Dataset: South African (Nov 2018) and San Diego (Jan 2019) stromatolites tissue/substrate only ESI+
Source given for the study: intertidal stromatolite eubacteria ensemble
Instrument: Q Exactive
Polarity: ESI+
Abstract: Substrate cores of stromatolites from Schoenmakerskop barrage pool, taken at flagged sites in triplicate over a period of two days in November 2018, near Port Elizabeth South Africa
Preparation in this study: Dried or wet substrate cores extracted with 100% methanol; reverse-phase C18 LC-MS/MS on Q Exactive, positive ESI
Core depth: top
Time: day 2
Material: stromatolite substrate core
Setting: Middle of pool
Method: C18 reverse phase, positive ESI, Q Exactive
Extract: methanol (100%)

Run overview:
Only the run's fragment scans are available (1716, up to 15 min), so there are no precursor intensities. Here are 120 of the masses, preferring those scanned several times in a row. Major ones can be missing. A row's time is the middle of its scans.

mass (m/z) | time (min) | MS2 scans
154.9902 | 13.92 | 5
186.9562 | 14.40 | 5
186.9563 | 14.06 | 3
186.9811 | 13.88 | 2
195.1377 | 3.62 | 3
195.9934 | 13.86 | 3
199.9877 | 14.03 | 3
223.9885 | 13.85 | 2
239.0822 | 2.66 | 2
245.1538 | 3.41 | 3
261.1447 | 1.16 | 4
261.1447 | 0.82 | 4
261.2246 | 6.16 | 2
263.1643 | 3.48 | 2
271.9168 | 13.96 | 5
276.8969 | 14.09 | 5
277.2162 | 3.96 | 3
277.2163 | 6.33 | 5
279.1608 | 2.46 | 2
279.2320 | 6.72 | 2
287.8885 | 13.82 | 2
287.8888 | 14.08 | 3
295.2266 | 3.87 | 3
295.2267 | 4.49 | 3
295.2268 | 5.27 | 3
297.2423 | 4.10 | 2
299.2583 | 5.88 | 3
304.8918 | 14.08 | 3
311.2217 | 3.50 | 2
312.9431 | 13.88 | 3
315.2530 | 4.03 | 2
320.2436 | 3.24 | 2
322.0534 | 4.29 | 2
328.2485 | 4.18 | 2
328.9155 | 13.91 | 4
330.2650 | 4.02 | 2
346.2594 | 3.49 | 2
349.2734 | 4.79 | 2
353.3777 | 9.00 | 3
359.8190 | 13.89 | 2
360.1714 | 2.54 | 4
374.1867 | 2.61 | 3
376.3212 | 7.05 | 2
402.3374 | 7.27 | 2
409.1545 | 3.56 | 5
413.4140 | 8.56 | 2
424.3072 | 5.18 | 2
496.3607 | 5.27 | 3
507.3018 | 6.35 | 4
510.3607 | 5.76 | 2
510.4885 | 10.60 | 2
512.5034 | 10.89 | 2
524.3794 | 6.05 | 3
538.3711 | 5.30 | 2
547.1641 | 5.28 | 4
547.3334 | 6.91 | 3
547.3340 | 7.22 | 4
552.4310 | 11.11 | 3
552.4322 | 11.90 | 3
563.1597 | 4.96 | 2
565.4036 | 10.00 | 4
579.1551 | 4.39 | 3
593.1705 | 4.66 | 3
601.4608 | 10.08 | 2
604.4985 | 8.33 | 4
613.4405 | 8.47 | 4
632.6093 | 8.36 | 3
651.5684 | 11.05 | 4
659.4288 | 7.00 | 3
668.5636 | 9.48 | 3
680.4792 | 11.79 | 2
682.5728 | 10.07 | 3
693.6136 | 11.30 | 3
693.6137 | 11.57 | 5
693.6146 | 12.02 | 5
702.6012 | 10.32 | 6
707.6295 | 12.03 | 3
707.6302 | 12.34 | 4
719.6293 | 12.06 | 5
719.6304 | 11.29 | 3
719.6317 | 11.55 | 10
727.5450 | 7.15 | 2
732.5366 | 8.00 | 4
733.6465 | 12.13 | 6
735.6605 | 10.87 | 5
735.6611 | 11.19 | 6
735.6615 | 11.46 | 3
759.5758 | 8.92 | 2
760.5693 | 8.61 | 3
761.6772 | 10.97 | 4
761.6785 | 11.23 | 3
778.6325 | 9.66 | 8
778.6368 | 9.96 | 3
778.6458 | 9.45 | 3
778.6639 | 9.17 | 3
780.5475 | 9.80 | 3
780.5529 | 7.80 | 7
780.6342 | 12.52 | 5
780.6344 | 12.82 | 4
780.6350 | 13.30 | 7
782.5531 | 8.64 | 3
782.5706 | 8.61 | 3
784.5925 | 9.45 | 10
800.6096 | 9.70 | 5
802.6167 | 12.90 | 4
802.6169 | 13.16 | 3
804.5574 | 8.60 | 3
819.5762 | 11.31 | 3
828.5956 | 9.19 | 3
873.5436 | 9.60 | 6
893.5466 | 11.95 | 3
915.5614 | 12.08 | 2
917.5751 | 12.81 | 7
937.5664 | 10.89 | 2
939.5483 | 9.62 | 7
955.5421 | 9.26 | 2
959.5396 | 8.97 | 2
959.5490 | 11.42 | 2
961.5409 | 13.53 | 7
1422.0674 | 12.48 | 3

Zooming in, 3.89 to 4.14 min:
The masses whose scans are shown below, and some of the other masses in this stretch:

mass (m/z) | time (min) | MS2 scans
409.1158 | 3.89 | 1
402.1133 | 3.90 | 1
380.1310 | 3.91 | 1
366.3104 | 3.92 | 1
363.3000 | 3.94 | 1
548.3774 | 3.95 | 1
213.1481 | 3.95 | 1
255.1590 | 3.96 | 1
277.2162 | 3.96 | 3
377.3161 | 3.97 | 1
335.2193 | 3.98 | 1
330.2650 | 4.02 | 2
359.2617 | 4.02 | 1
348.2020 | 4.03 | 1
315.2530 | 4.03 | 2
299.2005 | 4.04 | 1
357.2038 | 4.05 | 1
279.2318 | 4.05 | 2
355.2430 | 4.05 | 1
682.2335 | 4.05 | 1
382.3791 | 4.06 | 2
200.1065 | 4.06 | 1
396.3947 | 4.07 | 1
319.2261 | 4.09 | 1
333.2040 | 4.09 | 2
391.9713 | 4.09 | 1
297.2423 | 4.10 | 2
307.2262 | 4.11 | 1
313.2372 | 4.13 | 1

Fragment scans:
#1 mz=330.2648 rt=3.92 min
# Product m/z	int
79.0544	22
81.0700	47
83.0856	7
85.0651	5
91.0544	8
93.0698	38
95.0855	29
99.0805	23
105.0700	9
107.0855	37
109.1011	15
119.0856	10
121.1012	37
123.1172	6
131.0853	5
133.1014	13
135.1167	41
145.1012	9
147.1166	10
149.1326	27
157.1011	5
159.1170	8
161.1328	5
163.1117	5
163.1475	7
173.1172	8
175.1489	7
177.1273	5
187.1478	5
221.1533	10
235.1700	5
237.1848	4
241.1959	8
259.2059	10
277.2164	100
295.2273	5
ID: Likely formula C18H32O4 ([M+NH4]+, ion C18H36NO4+). Likely class: Fatty Acyls.
Annotated peaks:
79.0544 = C6H7+
81.0700 = C6H9+
83.0856 = C6H11+
85.0651 = C5H9O+
91.0544 = C7H7+
93.0698 = C7H9+
95.0855 = C7H11+
99.0805 = C6H11O+
105.0700 = C8H9+
107.0855 = C8H11+
109.1011 = C8H13+
119.0856 = C9H11+
121.1012 = C9H13+
123.1172 = C9H15+
131.0853 = C10H11+
133.1014 = C10H13+
135.1167 = C10H15+
145.1012 = C11H13+
147.1166 = C11H15+
149.1326 = C11H17+
157.1011 = C12H13+
159.1170 = C12H15+
161.1328 = C12H17+
163.1117 = C11H15O+
163.1475 = C12H19+
173.1172 = C9H17O3+
175.1489 = C13H19+
177.1273 = C12H17O+
235.1700 = C15H23O2+
237.1848 = C15H25O2+
241.1959 = C18H25+
259.2059 = C18H27O+
277.2164 = C18H29O2+ (loss of 2 H2O + NH3)
295.2273 = C18H31O3+ (loss of H2O + NH3)

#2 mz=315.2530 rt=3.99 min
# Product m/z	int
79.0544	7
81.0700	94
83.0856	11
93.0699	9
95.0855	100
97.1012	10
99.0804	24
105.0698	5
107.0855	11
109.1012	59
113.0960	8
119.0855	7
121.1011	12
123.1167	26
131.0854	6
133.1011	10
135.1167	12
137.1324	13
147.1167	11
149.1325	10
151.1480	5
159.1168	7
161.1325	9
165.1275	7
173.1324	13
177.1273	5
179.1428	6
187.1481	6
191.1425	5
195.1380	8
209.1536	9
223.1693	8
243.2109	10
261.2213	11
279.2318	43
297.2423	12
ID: Likely formula C18H34O4 ([M+H]+, ion C18H35O4+).
Annotated peaks:
79.0544 = C6H7+
81.0700 = C6H9+
83.0856 = C6H11+
93.0699 = C7H9+
95.0855 = C7H11+
97.1012 = C7H13+
99.0804 = C6H11O+
105.0698 = C8H9+
107.0855 = C8H11+
109.1012 = C8H13+
113.0960 = C7H13O+
119.0855 = C9H11+
121.1011 = C9H13+
123.1167 = C9H15+
131.0854 = C10H11+
133.1011 = C10H13+
135.1167 = C10H15+
137.1324 = C10H17+
147.1167 = C11H15+
149.1325 = C11H17+
151.1480 = C11H19+
159.1168 = C12H15+
161.1325 = C12H17+
165.1275 = C11H17O+
173.1324 = C13H17+
243.2109 = C18H27+
261.2213 = C18H29O+ (loss of 3 H2O)
279.2318 = C18H31O2+ (loss of 2 H2O)
297.2423 = C18H33O3+ (loss of H2O)
Structure candidates for C18H34O4 [M+H]+, most likely first:
18-hydroxy-(9,10)-epoxy-octadecanoate, O=C(O)CCCCCCCC1OC1CCCCCCCCO (0.10)
something else (0.90)

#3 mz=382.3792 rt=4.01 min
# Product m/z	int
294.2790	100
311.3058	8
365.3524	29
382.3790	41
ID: Likely formula C23H47N3O ([M+H]+, ion C23H48N3O+).
Annotated peaks:
294.2790 = C19H36NO+ (loss of C4H12N2)
311.3058 = C19H39N2O+ (loss of C4H9N)
365.3524 = C23H45N2O+ (loss of NH3)
382.3790 = C23H48N3O+ (precursor)

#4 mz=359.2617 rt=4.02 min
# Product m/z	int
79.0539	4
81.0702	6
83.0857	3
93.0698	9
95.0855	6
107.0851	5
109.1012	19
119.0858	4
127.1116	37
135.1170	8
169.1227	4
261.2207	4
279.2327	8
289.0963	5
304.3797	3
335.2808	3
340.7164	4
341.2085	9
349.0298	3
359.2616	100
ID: Precursor ion composition C20H39O3S+; no structure assigned.
Annotated peaks:
79.0539 = C6H7+
81.0702 = C6H9+
83.0857 = C6H11+
93.0698 = C7H9+
95.0855 = C7H11+
107.0851 = C8H11+
109.1012 = C8H13+
119.0858 = C9H11+
127.1116 = C8H15O+
135.1170 = C10H15+
169.1227 = C10H17O2+
261.2207 = C18H29O+
279.2327 = C18H31O2+
359.2616 = C20H39O3S+ (precursor)

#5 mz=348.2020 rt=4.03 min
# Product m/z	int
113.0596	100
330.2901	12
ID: Tentative composition C16H30NO7+. Likely class: Carboxylic acids and derivatives.
Annotated peaks:
113.0596 = C6H9O2+

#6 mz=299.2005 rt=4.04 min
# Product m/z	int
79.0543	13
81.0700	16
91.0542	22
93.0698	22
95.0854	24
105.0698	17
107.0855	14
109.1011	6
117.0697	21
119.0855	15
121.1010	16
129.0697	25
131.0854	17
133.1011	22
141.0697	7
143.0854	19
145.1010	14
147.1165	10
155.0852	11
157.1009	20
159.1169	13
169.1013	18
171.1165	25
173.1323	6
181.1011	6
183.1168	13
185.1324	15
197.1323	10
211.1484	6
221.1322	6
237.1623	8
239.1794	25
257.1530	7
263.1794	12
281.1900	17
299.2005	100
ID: Composition C20H27O2+; not identified further.
Annotated peaks:
79.0543 = C6H7+
81.0700 = C6H9+
91.0542 = C7H7+
93.0698 = C7H9+
95.0854 = C7H11+
105.0698 = C8H9+
107.0855 = C8H11+
109.1011 = C8H13+
117.0697 = C9H9+
119.0855 = C9H11+
121.1010 = C9H13+
129.0697 = C10H9+
131.0854 = C10H11+
133.1011 = C10H13+
141.0697 = C11H9+
143.0854 = C11H11+
145.1010 = C11H13+
147.1165 = C11H15+
155.0852 = C12H11+
157.1009 = C12H13+
159.1169 = C12H15+
169.1013 = C13H13+
171.1165 = C13H15+
173.1323 = C13H17+
181.1011 = C14H13+
183.1168 = C14H15+
185.1324 = C14H17+
197.1323 = C15H17+
211.1484 = C16H19+ (loss of C4H8O2)
221.1322 = C17H17+
239.1794 = C18H23+ (loss of C2H4O2)
257.1530 = C17H21O2+ (loss of C3H6)
263.1794 = C20H23+ (loss of 2 H2O)
281.1900 = C20H25O+ (loss of H2O)
299.2005 = C20H27O2+ (precursor)

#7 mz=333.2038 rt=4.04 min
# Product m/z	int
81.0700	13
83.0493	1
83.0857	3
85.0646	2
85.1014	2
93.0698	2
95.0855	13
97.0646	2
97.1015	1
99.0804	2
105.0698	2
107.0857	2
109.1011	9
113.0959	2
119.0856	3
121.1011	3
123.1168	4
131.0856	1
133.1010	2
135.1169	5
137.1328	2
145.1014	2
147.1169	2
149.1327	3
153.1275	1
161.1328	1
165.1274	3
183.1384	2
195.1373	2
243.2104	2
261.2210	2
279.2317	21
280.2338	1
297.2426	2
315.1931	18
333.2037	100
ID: Tentative composition C18H30NaO4+. Another ion of the same compound would help confirm this.
Annotated peaks:
81.0700 = C6H9+
83.0493 = C5H7O+
83.0857 = C6H11+
85.0646 = C5H9O+
85.1014 = C6H13+
93.0698 = C7H9+
95.0855 = C7H11+
97.0646 = C6H9O+
97.1015 = C7H13+
99.0804 = C6H11O+
105.0698 = C8H9+
107.0857 = C8H11+
109.1011 = C8H13+
113.0959 = C7H13O+
119.0856 = C9H11+
121.1011 = C9H13+
123.1168 = C9H15+
131.0856 = C10H11+
133.1010 = C10H13+
135.1169 = C10H15+
137.1328 = C10H17+
145.1014 = C11H13+
147.1169 = C11H15+
149.1327 = C11H17+
153.1275 = C10H17O+
161.1328 = C12H17+
165.1274 = C11H17O+
183.1384 = C11H19O2+
195.1373 = C12H19O2+
315.1931 = C18H28NaO3+ (loss of H2O)
333.2037 = C18H30NaO4+ (precursor)

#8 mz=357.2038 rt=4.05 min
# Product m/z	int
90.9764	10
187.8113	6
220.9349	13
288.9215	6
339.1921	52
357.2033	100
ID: Tentative composition C20H30NaO4+.
Annotated peaks:
339.1921 = C20H28NaO3+ (loss of H2O)
357.2033 = C20H30NaO4+ (precursor)

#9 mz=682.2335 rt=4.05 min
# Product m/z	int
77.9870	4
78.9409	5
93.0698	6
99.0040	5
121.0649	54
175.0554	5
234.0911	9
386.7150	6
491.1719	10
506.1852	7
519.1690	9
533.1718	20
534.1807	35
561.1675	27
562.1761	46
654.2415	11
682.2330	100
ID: Ranked ion formulas (unconfirmed): C31H40NO16+ 0.80. If C31H40NO16+: assigned product ions: 654.2415 C30H40NO15+, 562.1761 C23H32NO15+, 534.1807 C22H32NO14+, 519.1690 C22H31O14+, 506.1852 C21H32NO13+, 491.1719 C28H27O8+, 234.0911 C16H12NO+, 121.0649 C8H9O+, 93.0698 C7H9+. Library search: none.

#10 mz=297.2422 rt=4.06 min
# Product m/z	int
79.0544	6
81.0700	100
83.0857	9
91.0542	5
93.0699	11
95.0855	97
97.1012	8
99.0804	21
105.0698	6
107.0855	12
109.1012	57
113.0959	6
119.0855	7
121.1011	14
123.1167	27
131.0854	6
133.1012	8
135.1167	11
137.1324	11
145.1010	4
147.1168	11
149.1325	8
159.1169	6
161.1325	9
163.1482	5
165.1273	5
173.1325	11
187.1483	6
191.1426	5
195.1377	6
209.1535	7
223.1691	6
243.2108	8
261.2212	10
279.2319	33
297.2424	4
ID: Elutes with scan 2, and the two masses fit one molecule, C18H34O4, as [M+H]+ there and [M+H-H2O]+ here. That would make the ion C18H33O3+.
Annotated peaks:
79.0544 = C6H7+
81.0700 = C6H9+
83.0857 = C6H11+
91.0542 = C7H7+
93.0699 = C7H9+
95.0855 = C7H11+
97.1012 = C7H13+
99.0804 = C6H11O+
105.0698 = C8H9+
107.0855 = C8H11+
109.1012 = C8H13+
113.0959 = C7H13O+
119.0855 = C9H11+
121.1011 = C9H13+
123.1167 = C9H15+
131.0854 = C10H11+
133.1012 = C10H13+
135.1167 = C10H15+
137.1324 = C10H17+
145.1010 = C11H13+
147.1168 = C11H15+
149.1325 = C11H17+
159.1169 = C12H15+
161.1325 = C12H17+
163.1482 = C12H19+
165.1273 = C11H17O+
195.1377 = C12H19O2+
209.1535 = C13H21O2+ (loss of C5H12O)
223.1691 = C14H23O2+ (loss of C4H10O)
243.2108 = C18H27+ (loss of 3 H2O)
261.2212 = C18H29O+ (loss of 2 H2O)
279.2319 = C18H31O2+ (loss of H2O)
297.2424 = C18H33O3+ (precursor)

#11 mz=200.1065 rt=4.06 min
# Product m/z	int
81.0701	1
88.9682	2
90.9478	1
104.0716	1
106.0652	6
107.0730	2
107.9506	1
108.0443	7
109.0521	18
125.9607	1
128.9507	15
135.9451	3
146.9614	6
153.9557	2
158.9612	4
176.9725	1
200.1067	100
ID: Likely formula C13H13NO ([M+H]+, ion C13H14NO+).

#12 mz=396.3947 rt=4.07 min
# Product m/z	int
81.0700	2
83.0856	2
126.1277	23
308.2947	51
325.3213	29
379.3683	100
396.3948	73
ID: Likely formula C24H49N3O ([M+H]+, ion C24H50N3O+). Likely class: Carboximidic acids and derivatives.
Annotated peaks:
126.1277 = C8H16N+
308.2947 = C20H38NO+ (loss of C4H12N2)
325.3213 = C20H41N2O+ (loss of C4H9N)
379.3683 = C24H47N2O+ (loss of NH3)
396.3948 = C24H50N3O+ (precursor)

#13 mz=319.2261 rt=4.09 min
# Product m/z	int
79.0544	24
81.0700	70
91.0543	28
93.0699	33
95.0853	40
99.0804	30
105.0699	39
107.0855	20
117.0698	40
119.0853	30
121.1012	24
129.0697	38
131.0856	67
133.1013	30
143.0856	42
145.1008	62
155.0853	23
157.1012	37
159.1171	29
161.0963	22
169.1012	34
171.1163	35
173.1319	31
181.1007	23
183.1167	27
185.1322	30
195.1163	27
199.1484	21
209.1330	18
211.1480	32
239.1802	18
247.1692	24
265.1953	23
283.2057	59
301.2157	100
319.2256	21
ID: Composition C20H31O3+; not identified further.
Annotated peaks:
79.0544 = C6H7+
81.0700 = C6H9+
91.0543 = C7H7+
93.0699 = C7H9+
95.0853 = C7H11+
99.0804 = C6H11O+
105.0699 = C8H9+
107.0855 = C8H11+
117.0698 = C9H9+
119.0853 = C9H11+
121.1012 = C9H13+
129.0697 = C10H9+
131.0856 = C10H11+
133.1013 = C10H13+
143.0856 = C11H11+
145.1008 = C11H13+
155.0853 = C12H11+
157.1012 = C12H13+
159.1171 = C12H15+
161.0963 = C11H13O+
169.1012 = C13H13+
171.1163 = C13H15+
173.1319 = C13H17+
185.1322 = C14H17+
199.1484 = C15H19+
239.1802 = C18H23+
247.1692 = C16H23O2+ (loss of C4H8O)
265.1953 = C20H25+ (loss of 3 H2O)
283.2057 = C20H27O+ (loss of 2 H2O)
301.2157 = C20H29O2+ (loss of H2O)
319.2256 = C20H31O3+ (precursor)

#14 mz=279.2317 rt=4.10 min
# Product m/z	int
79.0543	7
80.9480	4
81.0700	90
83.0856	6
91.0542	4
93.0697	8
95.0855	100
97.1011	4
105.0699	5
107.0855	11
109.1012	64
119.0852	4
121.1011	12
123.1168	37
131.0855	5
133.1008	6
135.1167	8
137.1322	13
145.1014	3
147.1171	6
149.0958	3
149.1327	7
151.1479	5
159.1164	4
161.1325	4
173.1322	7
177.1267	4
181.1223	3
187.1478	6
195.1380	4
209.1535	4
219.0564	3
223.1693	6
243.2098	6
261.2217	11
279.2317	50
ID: Appears at about the same time as scan 2, and together they fit one molecule, C18H34O4, as [M+H]+ there and [M+H-2H2O]+ here. Without that clue: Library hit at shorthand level: FA 18:3 | C18H30O2 | [M+H]+.
Annotated peaks:
79.0543 = C6H7+
81.0700 = C6H9+
83.0856 = C6H11+
91.0542 = C7H7+
93.0697 = C7H9+
95.0855 = C7H11+
97.1011 = C7H13+
105.0699 = C8H9+
107.0855 = C8H11+
109.1012 = C8H13+
119.0852 = C9H11+
121.1011 = C9H13+
123.1168 = C9H15+
131.0855 = C10H11+
133.1008 = C10H13+
135.1167 = C10H15+
137.1322 = C10H17+
145.1014 = C11H13+
147.1171 = C11H15+
149.0958 = C10H13O+
149.1327 = C11H17+
151.1479 = C11H19+
161.1325 = C12H17+
177.1267 = C12H17O+
181.1223 = C11H17O2+ (loss of C7H14)
195.1380 = C12H19O2+ (loss of C6H12)
209.1535 = C13H21O2+ (loss of C5H10)
223.1693 = C14H23O2+ (loss of C4H8)
243.2098 = C18H27+ (loss of 2 H2O)
261.2217 = C18H29O+ (loss of H2O)
279.2317 = C18H31O2+ (precursor)

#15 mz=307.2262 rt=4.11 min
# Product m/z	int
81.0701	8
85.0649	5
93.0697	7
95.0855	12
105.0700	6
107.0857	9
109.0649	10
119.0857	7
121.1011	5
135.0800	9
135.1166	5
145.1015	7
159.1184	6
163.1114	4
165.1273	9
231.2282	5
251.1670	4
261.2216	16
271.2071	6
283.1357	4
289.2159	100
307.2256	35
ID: Composition C19H31O3+; not identified further.
Annotated peaks:
81.0701 = C6H9+
85.0649 = C5H9O+
93.0697 = C7H9+
95.0855 = C7H11+
105.0700 = C8H9+
107.0857 = C8H11+
109.0649 = C7H9O+
119.0857 = C9H11+
121.1011 = C9H13+
135.0800 = C9H11O+
135.1166 = C10H15+
145.1015 = C11H13+
163.1114 = C11H15O+
165.1273 = C11H17O+
261.2216 = C18H29O+ (loss of CH2O2)
289.2159 = C19H29O2+ (loss of H2O)
307.2256 = C19H31O3+ (precursor)

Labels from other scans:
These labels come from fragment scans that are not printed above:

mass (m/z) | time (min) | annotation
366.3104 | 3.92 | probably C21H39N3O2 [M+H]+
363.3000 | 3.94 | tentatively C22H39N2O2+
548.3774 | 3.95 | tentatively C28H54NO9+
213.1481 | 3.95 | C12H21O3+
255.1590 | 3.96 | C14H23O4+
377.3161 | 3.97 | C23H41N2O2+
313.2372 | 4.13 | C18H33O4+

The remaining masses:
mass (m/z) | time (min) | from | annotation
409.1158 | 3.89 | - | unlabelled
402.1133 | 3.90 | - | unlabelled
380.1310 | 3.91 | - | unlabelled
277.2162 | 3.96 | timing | probably [M+H-2H2O]+ of the molecule that gives 330.2650 (C18H32O4)
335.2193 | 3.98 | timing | probably [M+Na]+ of the molecule that gives 330.2650 (C18H32O4)
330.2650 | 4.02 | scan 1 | probably C18H32O4 [M+NH4]+
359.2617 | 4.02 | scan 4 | C20H39O3S+
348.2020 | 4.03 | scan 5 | tentatively C16H30NO7+
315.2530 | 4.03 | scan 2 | probably C18H34O4 [M+H]+
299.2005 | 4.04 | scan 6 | C20H27O2+
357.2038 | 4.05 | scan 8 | tentatively C20H30NaO4+
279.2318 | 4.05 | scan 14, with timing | putatively FA 18:3, C18H30O2 [M+H]+, though it may just be [M+H-2H2O]+ of the molecule that gives 315.2530 (C18H34O4)
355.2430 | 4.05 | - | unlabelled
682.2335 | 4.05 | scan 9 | unlabelled
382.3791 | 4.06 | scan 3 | probably C23H47N3O [M+H]+
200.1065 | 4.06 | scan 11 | probably C13H13NO [M+H]+
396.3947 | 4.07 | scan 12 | probably C24H49N3O [M+H]+
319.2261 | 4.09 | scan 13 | C20H31O3+
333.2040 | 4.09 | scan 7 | tentatively C18H30NaO4+
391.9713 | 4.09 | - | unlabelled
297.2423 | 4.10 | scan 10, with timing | probably [M+H-H2O]+ of the molecule that gives 315.2530 (C18H34O4)
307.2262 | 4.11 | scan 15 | C19H31O3+

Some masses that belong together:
- At 4.02 min, 3 masses probably come from one molecule, C18H32O4: 330.2650 [M+NH4]+, 335.2193 [M+Na]+ and 277.2162 [M+H-2H2O]+.
- At 4.03 min, 2 masses probably come from one molecule, C18H34O4: 315.2530 [M+H]+ and 297.2423 [M+H-H2O]+.